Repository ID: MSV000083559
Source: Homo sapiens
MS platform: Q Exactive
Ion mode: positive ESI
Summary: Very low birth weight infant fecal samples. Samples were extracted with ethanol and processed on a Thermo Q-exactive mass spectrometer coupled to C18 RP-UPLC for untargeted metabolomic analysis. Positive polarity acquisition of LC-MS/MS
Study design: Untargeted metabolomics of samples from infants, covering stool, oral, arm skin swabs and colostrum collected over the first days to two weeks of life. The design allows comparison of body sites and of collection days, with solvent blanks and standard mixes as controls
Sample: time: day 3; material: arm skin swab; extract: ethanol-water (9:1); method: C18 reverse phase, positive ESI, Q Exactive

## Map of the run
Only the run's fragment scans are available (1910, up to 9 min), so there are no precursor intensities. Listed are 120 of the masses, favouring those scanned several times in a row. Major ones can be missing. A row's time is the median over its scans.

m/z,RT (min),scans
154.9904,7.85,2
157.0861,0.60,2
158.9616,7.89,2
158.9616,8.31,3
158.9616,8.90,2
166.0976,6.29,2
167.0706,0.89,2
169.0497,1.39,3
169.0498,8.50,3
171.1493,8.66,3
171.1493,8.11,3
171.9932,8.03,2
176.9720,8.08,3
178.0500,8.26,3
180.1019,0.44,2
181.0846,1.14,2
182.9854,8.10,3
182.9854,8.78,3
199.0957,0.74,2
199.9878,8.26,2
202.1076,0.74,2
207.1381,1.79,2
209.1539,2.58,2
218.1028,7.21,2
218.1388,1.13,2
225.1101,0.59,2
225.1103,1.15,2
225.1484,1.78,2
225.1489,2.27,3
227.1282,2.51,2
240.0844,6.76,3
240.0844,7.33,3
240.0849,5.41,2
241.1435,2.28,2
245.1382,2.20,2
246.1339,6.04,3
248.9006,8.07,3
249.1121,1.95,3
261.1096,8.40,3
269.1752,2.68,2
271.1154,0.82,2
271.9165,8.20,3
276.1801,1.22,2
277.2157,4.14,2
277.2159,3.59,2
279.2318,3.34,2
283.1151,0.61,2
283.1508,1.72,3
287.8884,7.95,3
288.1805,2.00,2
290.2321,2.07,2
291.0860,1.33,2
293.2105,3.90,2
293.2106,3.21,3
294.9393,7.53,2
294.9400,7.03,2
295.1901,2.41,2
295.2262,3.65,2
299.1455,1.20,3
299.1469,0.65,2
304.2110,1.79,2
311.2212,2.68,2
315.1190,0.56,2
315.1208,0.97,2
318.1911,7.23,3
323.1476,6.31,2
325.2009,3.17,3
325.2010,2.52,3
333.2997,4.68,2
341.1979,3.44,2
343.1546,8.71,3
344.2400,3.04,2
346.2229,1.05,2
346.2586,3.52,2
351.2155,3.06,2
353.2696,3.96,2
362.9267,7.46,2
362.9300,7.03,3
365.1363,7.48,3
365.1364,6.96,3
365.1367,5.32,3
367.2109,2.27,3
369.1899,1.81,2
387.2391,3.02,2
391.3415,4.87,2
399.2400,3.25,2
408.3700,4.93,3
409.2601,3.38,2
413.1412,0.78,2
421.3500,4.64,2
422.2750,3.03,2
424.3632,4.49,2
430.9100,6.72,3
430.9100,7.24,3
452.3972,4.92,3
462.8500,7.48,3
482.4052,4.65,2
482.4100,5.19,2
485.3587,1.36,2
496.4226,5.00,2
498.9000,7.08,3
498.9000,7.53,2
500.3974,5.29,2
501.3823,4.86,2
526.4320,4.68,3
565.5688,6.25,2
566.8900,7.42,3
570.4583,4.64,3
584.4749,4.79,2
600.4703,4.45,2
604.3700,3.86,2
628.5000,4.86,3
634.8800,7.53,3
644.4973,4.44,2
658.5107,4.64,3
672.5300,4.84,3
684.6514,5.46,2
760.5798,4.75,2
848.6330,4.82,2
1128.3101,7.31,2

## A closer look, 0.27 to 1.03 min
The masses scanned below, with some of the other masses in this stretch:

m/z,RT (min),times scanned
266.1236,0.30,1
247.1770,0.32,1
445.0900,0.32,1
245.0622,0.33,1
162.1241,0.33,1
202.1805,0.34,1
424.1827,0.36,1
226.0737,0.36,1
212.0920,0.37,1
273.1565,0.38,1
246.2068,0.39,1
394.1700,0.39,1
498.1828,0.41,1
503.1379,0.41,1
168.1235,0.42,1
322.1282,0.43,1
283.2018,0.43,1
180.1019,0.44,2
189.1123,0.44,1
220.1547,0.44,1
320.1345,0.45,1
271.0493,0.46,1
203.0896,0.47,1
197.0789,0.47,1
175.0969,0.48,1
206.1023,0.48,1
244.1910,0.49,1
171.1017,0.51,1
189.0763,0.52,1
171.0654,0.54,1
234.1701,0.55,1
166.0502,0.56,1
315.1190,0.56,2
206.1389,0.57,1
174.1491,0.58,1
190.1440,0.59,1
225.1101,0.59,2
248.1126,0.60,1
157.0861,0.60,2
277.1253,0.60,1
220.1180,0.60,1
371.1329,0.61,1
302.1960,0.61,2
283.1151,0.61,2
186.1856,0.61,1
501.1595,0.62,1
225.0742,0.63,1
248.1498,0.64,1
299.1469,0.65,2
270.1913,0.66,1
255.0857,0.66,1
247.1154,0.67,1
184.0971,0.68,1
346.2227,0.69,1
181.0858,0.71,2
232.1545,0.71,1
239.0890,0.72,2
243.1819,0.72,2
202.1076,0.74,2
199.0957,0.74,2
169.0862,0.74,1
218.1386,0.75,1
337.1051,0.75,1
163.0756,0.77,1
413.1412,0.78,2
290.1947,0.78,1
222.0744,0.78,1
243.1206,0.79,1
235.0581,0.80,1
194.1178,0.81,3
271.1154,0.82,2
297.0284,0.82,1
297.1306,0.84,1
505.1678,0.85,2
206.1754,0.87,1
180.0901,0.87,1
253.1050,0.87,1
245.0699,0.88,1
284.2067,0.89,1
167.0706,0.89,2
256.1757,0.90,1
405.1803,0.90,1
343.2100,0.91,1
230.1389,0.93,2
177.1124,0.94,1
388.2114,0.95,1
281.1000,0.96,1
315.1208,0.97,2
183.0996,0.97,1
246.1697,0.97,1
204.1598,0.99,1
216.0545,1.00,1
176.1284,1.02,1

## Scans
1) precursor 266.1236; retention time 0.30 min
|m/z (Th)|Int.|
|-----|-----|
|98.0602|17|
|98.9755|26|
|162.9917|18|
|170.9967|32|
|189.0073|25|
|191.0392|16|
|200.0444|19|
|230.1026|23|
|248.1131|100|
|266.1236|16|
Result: C10H20NO7+; most likely C10H19NO7 as [M+H]+. No structure assigned.

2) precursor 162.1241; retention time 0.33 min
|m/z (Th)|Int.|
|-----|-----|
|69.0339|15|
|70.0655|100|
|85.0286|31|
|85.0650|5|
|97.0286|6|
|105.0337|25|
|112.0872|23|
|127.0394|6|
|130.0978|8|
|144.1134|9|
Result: C6H16N3O2+; most likely C6H15N3O2 as [M+H]+. No structure assigned. (p = 0.94).
Assigned peaks:
  69.0339: C4H5O+
  70.0655: C4H8N+ loss of C2H8N2O2
  85.0286: C4H5O2+
  85.0650: C5H9O+ loss of CH7N3O
  112.0872: C5H10N3+
  130.0978: C5H12N3O+ loss of CH4O
  144.1134: C6H14N3O+ loss of H2O

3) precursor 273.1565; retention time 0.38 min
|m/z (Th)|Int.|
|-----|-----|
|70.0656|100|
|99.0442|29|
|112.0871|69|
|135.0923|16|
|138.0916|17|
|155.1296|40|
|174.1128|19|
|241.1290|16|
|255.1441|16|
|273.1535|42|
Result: C11H21N4O4+; most likely C11H20N4O4 as [M+H]+. No structure assigned. (p = 0.95). Class: Carboxylic acids and derivatives.
Assigned peaks:
  70.0656: C4H8N+
  99.0442: C5H7O2+
  112.0871: C5H10N3+
  135.0923: C8H11N2+
  138.0916: C8H12NO+
  155.1296: C7H15N4+
  174.1128: C8H16NO3+ loss of C3H5N3O
  241.1290: C10H17N4O3+ loss of CH4O
  255.1441: C11H19N4O3+ loss of H2O
  273.1535: C11H21N4O4+ precursor

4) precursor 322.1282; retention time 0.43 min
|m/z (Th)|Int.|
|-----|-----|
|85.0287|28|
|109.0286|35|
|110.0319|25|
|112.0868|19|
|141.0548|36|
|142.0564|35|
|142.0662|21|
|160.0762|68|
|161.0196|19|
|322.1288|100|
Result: C16H20NO6+; most likely C16H19NO6 as [M+H]+. No structure assigned. (p = 0.96).
Assigned peaks:
  85.0287: C4H5O2+
  109.0286: C6H5O2+
  141.0548: C7H9O3+
  142.0662: C10H8N+
  160.0762: C10H10NO+
  322.1288: C16H20NO6+ precursor

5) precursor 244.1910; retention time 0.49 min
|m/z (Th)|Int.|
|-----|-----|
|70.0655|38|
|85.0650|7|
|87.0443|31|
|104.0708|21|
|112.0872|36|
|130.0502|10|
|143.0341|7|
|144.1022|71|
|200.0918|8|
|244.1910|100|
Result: C13H26NO3+; most likely C13H25NO3 as [M+H]+. No structure assigned. (p = 0.83).
Assigned peaks:
  70.0655: C4H8N+
  85.0650: C5H9O+
  87.0443: C4H7O2+
  104.0708: C4H10NO2+
  130.0502: C5H8NO3+
  144.1022: C7H14NO2+
  244.1910: C13H26NO3+ precursor

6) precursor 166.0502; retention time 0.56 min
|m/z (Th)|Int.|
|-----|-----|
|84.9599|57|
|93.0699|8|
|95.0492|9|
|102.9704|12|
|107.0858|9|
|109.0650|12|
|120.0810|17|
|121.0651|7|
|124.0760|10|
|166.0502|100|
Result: Tentative composition C8H8NO3+. A better scan would help confirm this.

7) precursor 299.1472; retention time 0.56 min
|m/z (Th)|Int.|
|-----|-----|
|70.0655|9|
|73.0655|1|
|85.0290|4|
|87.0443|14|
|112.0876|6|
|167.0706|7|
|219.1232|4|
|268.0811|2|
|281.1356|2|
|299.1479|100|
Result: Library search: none. No confident formula. Losses from the precursor: H2O to 281.1356. Low-mass fragments fit 87.0443 C4H7O2+, 85.0290 C4H5O2+, 73.0655 C4H9O+, 70.0655 C4H8N+.

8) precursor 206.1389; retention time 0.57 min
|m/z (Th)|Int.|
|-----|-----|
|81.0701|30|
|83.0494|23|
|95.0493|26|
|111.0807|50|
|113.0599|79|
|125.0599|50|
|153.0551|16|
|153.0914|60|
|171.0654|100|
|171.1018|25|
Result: Tentative composition C9H20NO4+. (p = 0.81).
Assigned peaks:
  81.0701: C6H9+
  83.0494: C5H7O+
  95.0493: C6H7O+
  111.0807: C7H11O+
  113.0599: C6H9O2+
  125.0599: C7H9O2+
  153.0914: C9H13O2+ loss of 2 H2O + NH3
  171.1018: C9H15O3+ loss of H2O + NH3

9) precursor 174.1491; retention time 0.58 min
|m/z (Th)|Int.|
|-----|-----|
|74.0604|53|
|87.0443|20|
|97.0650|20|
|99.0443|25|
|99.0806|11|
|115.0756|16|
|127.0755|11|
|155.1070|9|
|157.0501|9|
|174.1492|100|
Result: Tentatively CC1(C)CC(O)CC(C)(C)N1O (C9H19NO2, [M+H]+). (p = 0.55).
Assigned peaks:
  74.0604: C3H8NO+
  87.0443: C4H7O2+ loss of C5H13N
  97.0650: C6H9O+
  99.0806: C6H11O+ loss of C3H9NO
  115.0756: C6H11O2+ loss of C3H9N
  174.1492: C9H20NO2+ precursor
Ranked candidates for C9H19NO2 [M+H]+:
  55% CC1(C)CC(O)CC(C)(C)N1O
  3% 3,3,7,7-tetramethyloxazepan-5-ol, CC1(C)CC(O)CC(C)(C)ON1
  42% none of these

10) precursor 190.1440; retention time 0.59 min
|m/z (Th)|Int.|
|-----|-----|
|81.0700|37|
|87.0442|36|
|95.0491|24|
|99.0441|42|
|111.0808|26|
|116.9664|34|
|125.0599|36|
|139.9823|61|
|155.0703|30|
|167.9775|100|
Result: C9H20NO3+; most likely C9H16O3 as [M+NH4]+. No structure assigned. (p = 0.90).
Assigned peaks:
  81.0700: C6H9+
  87.0442: C4H7O2+
  95.0491: C6H7O+
  99.0441: C5H7O2+
  111.0808: C7H11O+

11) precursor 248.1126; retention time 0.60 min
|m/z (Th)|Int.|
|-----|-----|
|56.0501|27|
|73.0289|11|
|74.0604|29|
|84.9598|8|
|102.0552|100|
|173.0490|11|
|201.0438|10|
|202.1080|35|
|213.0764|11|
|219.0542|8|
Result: Tentative composition C10H18NO6+. (p = 0.69).
Assigned peaks:
  56.0501: C3H6N+
  73.0289: C3H5O2+
  74.0604: C3H8NO+
  102.0552: C4H8NO2+
  202.1080: C9H16NO4+ loss of CH2O2
  213.0764: C10H13O5+ loss of H2O + NH3

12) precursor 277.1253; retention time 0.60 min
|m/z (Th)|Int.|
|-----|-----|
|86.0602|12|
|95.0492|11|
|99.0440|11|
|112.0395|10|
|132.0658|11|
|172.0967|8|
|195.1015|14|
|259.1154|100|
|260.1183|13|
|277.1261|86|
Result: Tentative composition C10H22NaO7+. A better scan would help confirm this. (p = 0.73).
Assigned peaks:
  95.0492: C6H7O+
  99.0440: C5H7O2+
  259.1154: C10H20NaO6+ loss of H2O
  277.1261: C10H22NaO7+ precursor

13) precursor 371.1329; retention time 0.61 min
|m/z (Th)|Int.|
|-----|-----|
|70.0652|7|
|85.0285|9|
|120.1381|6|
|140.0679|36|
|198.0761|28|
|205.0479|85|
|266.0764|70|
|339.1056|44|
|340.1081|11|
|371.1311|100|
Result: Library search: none. No confident formula. Losses from the precursor: CH4O to 339.1056. Low-mass fragments fit 85.0285 C4H5O2+, 70.0652 C4H8N+.

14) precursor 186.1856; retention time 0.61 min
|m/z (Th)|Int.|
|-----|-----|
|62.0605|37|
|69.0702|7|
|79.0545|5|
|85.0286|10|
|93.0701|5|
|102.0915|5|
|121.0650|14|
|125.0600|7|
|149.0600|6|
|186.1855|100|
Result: C11H24NO+; most likely C11H23NO as [M+H]+. No structure assigned. (p = 0.82).
Assigned peaks:
  62.0605: C2H8NO+
  69.0702: C5H9+
  79.0545: C6H7+
  93.0701: C7H9+
  102.0915: C5H12NO+ loss of C6H12
  186.1855: C11H24NO+ precursor
Ranked candidates for C11H23NO [M+H]+:
  11% 2-(2,2,6,6-tetramethylpiperidin-1-yl)ethanol, CC1(C)CCCC(C)(C)N1CCO
  89% none of these

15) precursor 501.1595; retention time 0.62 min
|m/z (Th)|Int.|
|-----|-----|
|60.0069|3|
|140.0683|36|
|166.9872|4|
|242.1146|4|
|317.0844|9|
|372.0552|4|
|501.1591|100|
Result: Ion formula C20H30NaO13+; adduct and structure open. A better scan would help confirm this.

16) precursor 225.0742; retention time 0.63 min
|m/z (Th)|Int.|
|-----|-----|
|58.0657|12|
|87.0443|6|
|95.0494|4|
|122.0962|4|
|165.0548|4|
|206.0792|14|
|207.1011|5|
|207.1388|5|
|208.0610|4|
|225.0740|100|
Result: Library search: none. No confident formula. Low-mass fragments fit 87.0443 C4H7O2+, 58.0657 C3H8N+.

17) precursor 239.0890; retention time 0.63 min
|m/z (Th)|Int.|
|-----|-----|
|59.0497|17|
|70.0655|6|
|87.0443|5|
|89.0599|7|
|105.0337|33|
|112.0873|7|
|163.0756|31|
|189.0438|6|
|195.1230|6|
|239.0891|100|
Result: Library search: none. Tentative formulas, best first: C6H16N4O4P+ 0.23. Low-mass fragments fit 89.0599 C4H9O2+, 87.0443 C4H7O2+, 70.0655 C4H8N+, 59.0497 C3H7O+.

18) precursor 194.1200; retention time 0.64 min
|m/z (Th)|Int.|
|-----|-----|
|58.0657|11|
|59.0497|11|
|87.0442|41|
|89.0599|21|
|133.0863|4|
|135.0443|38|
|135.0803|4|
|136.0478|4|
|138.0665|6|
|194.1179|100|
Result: C11H16NO2+; most likely C11H15NO2 as [M+H]+. No structure assigned. (p = 0.85).
Assigned peaks:
  58.0657: C3H8N+
  59.0497: C3H7O+
  87.0442: C4H7O2+
  135.0443: C8H7O2+ loss of C3H9N
  135.0803: C9H11O+ loss of C2H5NO
  194.1179: C11H16NO2+ precursor

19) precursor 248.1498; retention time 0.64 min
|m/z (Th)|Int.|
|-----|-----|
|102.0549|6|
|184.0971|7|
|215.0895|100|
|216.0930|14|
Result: C11H22NO5+; most likely C11H18O5 as [M+NH4]+. No structure assigned. Some main peaks are unassigned, so the spectrum may be mixed.

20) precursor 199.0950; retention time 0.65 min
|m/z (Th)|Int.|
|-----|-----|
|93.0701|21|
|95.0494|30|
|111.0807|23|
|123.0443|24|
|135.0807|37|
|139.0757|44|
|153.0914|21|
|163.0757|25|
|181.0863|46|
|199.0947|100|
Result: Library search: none. No confident formula. Low-mass fragments fit 93.0701 C7H9+.

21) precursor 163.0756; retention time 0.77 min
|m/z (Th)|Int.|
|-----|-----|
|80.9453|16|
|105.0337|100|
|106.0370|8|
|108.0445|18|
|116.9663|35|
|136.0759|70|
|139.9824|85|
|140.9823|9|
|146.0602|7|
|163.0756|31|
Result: Ion formula C10H11O2+; adduct and structure open. May be an in-source fragment. Some main peaks are unassigned, so the spectrum may be mixed.

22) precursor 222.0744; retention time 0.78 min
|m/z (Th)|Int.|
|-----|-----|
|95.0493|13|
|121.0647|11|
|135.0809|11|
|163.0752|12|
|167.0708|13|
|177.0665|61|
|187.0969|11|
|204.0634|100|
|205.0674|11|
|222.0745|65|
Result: C9H13NNaO4+; most likely C9H13NO4 as [M+Na]+. No structure assigned. A better scan would help confirm this. (p = 0.73).
Assigned peaks:
  95.0493: C6H7O+
  121.0647: C8H9O+
  135.0809: C9H11O+ loss of H2NNaO3
  167.0708: C9H11O3+ loss of H2NNaO
  204.0634: C9H11NNaO3+ loss of H2O
  222.0745: C9H13NNaO4+ precursor

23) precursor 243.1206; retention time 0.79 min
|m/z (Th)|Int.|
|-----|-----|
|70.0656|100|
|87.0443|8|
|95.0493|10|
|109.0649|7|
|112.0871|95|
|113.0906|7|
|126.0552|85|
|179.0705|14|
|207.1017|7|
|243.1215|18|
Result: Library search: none. No confident formula. Low-mass fragments fit 87.0443 C4H7O2+, 70.0656 C4H8N+.

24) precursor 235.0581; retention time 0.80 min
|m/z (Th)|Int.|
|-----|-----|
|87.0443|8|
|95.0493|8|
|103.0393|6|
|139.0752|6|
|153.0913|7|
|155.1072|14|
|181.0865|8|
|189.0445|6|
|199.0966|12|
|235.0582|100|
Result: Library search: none. No confident formula. Low-mass fragments fit 103.0393 C4H7O3+, 87.0443 C4H7O2+.

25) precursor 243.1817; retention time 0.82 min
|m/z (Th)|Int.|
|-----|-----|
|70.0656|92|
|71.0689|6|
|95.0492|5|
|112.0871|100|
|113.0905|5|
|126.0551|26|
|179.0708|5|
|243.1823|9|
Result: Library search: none. Tentative formulas, best first: C11H23N4O2+ 0.14. Low-mass fragments fit 70.0656 C4H8N+.

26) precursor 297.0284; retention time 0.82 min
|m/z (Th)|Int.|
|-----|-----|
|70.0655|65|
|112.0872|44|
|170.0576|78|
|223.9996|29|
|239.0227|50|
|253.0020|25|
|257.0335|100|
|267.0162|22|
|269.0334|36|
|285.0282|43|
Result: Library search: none. No confident formula. Losses from the precursor: CO to 269.0334. Low-mass fragments fit 70.0655 C4H8N+.

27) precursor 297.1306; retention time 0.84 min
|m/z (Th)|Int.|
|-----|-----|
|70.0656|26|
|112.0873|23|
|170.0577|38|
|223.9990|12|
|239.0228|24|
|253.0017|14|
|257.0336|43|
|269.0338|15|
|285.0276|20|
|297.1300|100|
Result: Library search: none. No confident formula. Low-mass fragments fit 70.0656 C4H8N+.

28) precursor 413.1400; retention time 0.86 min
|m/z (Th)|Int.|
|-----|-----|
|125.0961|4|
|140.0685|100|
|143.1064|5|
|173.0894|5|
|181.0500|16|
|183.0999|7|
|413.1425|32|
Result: Ion formula C17H26NaO10+; adduct and structure open. A better scan would help confirm this. Some main peaks are unassigned, so the spectrum may be mixed.

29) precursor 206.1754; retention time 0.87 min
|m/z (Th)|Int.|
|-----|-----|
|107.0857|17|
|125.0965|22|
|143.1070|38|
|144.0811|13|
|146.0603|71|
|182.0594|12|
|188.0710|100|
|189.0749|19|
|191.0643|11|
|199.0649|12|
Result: Tentative composition C10H24NO3+. A better scan would help confirm this. Some main peaks are unassigned, so the spectrum may be mixed.

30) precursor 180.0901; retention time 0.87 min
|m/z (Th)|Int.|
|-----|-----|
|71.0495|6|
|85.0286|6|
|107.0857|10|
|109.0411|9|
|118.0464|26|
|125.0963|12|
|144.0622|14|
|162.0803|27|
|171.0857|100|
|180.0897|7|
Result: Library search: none. No confident formula. Losses from the precursor: H2O to 162.0803. Low-mass fragments fit 107.0857 C8H11+.

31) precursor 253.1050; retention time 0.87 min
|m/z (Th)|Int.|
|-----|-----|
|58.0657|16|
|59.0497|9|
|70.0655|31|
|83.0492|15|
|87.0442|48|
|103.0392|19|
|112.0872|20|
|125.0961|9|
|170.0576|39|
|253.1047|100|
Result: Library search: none. No confident formula. Losses from the precursor: C2H8NO4P to 112.0872. Low-mass fragments fit 103.0392 C4H7O3+, 87.0442 C4H7O2+, 70.0655 C4H8N+, 59.0497 C3H7O+, 58.0657 C3H8N+.

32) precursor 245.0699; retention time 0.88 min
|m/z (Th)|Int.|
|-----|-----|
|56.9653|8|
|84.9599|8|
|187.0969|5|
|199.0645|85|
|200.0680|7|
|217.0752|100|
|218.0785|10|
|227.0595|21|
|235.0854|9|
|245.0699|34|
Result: Reads as metal adduct ion. (p = 0.85)

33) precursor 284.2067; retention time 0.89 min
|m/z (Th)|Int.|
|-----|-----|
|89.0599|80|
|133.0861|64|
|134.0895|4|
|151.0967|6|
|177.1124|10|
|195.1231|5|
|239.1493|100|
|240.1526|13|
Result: Tentatively 3,6,9,12,15-Pentaoxaheptadecan-1-ol, CCOCCOCCOCCOCCOCCO (C12H26O6, [M+NH4]+). (p = 0.55). Class: Organooxygen compounds.
Assigned peaks:
  89.0599: C4H9O2+
  133.0861: C6H13O3+
  151.0967: C6H15O4+
  195.1231: C8H19O5+ loss of C4H11NO
  239.1493: C10H23O6+ loss of C2H7N
Ranked candidates for C12H26O6 [M+NH4]+:
  55% 3,6,9,12,15-Pentaoxaheptadecan-1-ol, CCOCCOCCOCCOCCOCCO
  45% none of these

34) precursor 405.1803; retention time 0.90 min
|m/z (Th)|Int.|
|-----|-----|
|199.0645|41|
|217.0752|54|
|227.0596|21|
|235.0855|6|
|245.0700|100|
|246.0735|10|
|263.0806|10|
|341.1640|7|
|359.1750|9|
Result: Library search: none. Tentative formulas, best first: C16H29N4O6S+ 0.19.

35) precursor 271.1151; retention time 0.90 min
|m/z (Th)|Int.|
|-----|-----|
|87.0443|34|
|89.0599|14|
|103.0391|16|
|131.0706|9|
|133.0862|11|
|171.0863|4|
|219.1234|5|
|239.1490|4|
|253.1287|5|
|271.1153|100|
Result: Likely magnesium adduct ion: MgC13H20O3Na+. (p = 0.53)

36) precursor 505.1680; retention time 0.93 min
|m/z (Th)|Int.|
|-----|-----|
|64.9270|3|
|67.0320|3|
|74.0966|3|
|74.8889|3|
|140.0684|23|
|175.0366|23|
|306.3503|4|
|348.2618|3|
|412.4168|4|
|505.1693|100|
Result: Ion formula C23H30NaO11+; adduct and structure open. A better scan would help confirm this.

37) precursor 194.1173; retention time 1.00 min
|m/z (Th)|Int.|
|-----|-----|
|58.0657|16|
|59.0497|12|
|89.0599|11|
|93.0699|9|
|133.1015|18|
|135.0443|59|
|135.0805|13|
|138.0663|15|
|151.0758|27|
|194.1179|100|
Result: C11H16NO2+; most likely C11H15NO2 as [M+H]+. No structure assigned. (p = 0.84).
Assigned peaks:
  58.0657: C3H8N+
  59.0497: C3H7O+
  93.0699: C7H9+
  133.1015: C10H13+ loss of CH3NO2
  135.0443: C8H7O2+ loss of C3H9N
  135.0805: C9H11O+ loss of C2H5NO
  151.0758: C9H11O2+ loss of C2H5N
  194.1179: C11H16NO2+ precursor

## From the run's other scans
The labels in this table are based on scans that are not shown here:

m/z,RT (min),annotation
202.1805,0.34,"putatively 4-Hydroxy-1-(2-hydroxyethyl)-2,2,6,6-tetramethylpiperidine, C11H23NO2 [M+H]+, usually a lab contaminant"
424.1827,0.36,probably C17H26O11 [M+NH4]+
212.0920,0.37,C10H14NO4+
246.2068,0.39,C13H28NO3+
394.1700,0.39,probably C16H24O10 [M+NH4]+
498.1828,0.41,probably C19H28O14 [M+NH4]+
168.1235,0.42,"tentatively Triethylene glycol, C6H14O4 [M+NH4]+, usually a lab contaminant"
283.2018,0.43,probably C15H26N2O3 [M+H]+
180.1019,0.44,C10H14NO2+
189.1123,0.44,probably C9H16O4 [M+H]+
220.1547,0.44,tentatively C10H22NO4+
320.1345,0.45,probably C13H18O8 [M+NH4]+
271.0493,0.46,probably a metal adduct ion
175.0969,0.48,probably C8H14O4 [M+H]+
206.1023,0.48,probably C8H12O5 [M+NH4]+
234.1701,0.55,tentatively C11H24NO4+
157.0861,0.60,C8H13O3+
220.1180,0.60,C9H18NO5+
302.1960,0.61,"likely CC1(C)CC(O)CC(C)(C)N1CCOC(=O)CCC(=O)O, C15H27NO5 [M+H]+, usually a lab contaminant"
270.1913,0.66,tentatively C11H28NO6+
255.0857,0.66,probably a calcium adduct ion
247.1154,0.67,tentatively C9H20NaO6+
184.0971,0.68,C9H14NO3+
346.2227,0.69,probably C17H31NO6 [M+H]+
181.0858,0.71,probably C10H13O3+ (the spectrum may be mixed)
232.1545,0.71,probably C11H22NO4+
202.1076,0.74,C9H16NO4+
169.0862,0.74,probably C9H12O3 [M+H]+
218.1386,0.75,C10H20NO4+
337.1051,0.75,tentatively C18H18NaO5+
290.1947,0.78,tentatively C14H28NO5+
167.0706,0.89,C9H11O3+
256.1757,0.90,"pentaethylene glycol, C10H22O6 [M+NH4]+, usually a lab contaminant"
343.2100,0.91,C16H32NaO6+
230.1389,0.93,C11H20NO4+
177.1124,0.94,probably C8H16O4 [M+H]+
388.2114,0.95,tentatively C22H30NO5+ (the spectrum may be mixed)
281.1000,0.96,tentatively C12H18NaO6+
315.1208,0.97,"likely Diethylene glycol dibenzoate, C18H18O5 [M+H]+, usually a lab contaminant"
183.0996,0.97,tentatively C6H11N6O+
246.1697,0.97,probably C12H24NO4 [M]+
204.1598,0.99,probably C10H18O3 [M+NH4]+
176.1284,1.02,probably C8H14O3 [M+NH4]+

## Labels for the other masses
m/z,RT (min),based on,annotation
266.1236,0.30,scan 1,probably C10H19NO7 [M+H]+
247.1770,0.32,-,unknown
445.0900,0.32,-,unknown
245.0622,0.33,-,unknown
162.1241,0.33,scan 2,probably C6H15N3O2 [M+H]+
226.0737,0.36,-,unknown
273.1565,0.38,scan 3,probably C11H20N4O4 [M+H]+
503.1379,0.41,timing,probably [M+Na]+ of the molecule that gives 498.1828 (C19H28O14)
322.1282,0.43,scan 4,probably C16H19NO6 [M+H]+
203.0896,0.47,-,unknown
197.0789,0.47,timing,probably [M+Na]+ of the molecule that gives 175.0969 (C8H14O4)
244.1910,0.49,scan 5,probably C13H25NO3 [M+H]+
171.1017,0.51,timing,probably [M+H-H2O]+ of the molecule that gives 189.1123 (C9H16O4)
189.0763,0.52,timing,probably [M+H]+ of the molecule that gives 206.1023 (C8H12O5)
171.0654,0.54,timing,probably [M+H-H2O]+ of the molecule that gives 206.1023 (C8H12O5)
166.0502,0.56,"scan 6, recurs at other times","tentatively C8H8NO3+ (perhaps background, or a peak's tail)"
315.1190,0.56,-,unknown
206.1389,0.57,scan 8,tentatively C9H20NO4+
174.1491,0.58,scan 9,"tentatively CC1(C)CC(O)CC(C)(C)N1O, C9H19NO2 [M+H]+"
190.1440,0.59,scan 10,probably C9H16O3 [M+NH4]+
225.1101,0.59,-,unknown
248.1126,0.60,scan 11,tentatively C10H18NO6+
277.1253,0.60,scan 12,tentatively C10H22NaO7+
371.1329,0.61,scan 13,unknown
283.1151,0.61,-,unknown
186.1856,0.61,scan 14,probably C11H23NO [M+H]+
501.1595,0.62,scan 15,probably C20H30NaO13+
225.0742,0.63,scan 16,unknown
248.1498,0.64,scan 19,probably C11H18O5 [M+NH4]+ (the spectrum may be mixed)
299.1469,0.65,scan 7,unknown
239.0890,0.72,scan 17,unknown
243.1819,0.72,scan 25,unknown
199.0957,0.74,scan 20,unknown
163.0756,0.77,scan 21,probably C10H11O2+ (the spectrum may be mixed)
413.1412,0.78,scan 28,probably C17H26NaO10+ (the spectrum may be mixed)
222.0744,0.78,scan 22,probably C9H13NO4 [M+Na]+
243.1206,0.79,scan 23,unknown
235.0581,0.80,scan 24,unknown
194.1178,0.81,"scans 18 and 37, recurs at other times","probably C11H15NO2 [M+H]+ (perhaps background, or a peak's tail)"
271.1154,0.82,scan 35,probably a magnesium adduct ion
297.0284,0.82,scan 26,unknown
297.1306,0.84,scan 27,unknown
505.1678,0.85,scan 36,probably C23H30NaO11+
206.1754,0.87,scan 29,tentatively C10H24NO3+ (the spectrum may be mixed)
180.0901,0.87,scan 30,unknown
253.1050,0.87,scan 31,unknown
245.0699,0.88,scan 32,probably a metal adduct ion
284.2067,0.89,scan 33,"tentatively 3,6,9,12,15-Pentaoxaheptadecan-1-ol, C12H26O6 [M+NH4]+, usually a lab contaminant"
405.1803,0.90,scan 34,unknown
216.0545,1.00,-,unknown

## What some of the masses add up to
- At 0.41 min, 2 masses probably come from one molecule, C19H28O14: 498.1828 [M+NH4]+ and 503.1379 [M+Na]+.
- At 0.44 min, 2 masses probably come from one molecule, C9H16O4: 189.1123 [M+H]+ and 171.1017 [M+H-H2O]+.
- At 0.48 min, 2 masses probably come from one molecule, C8H14O4: 175.0969 [M+H]+ and 197.0789 [M+Na]+.
- At 0.48 min, 3 masses probably come from one molecule, C8H12O5: 206.1023 [M+NH4]+, 189.0763 [M+H]+ and 171.0654 [M+H-H2O]+.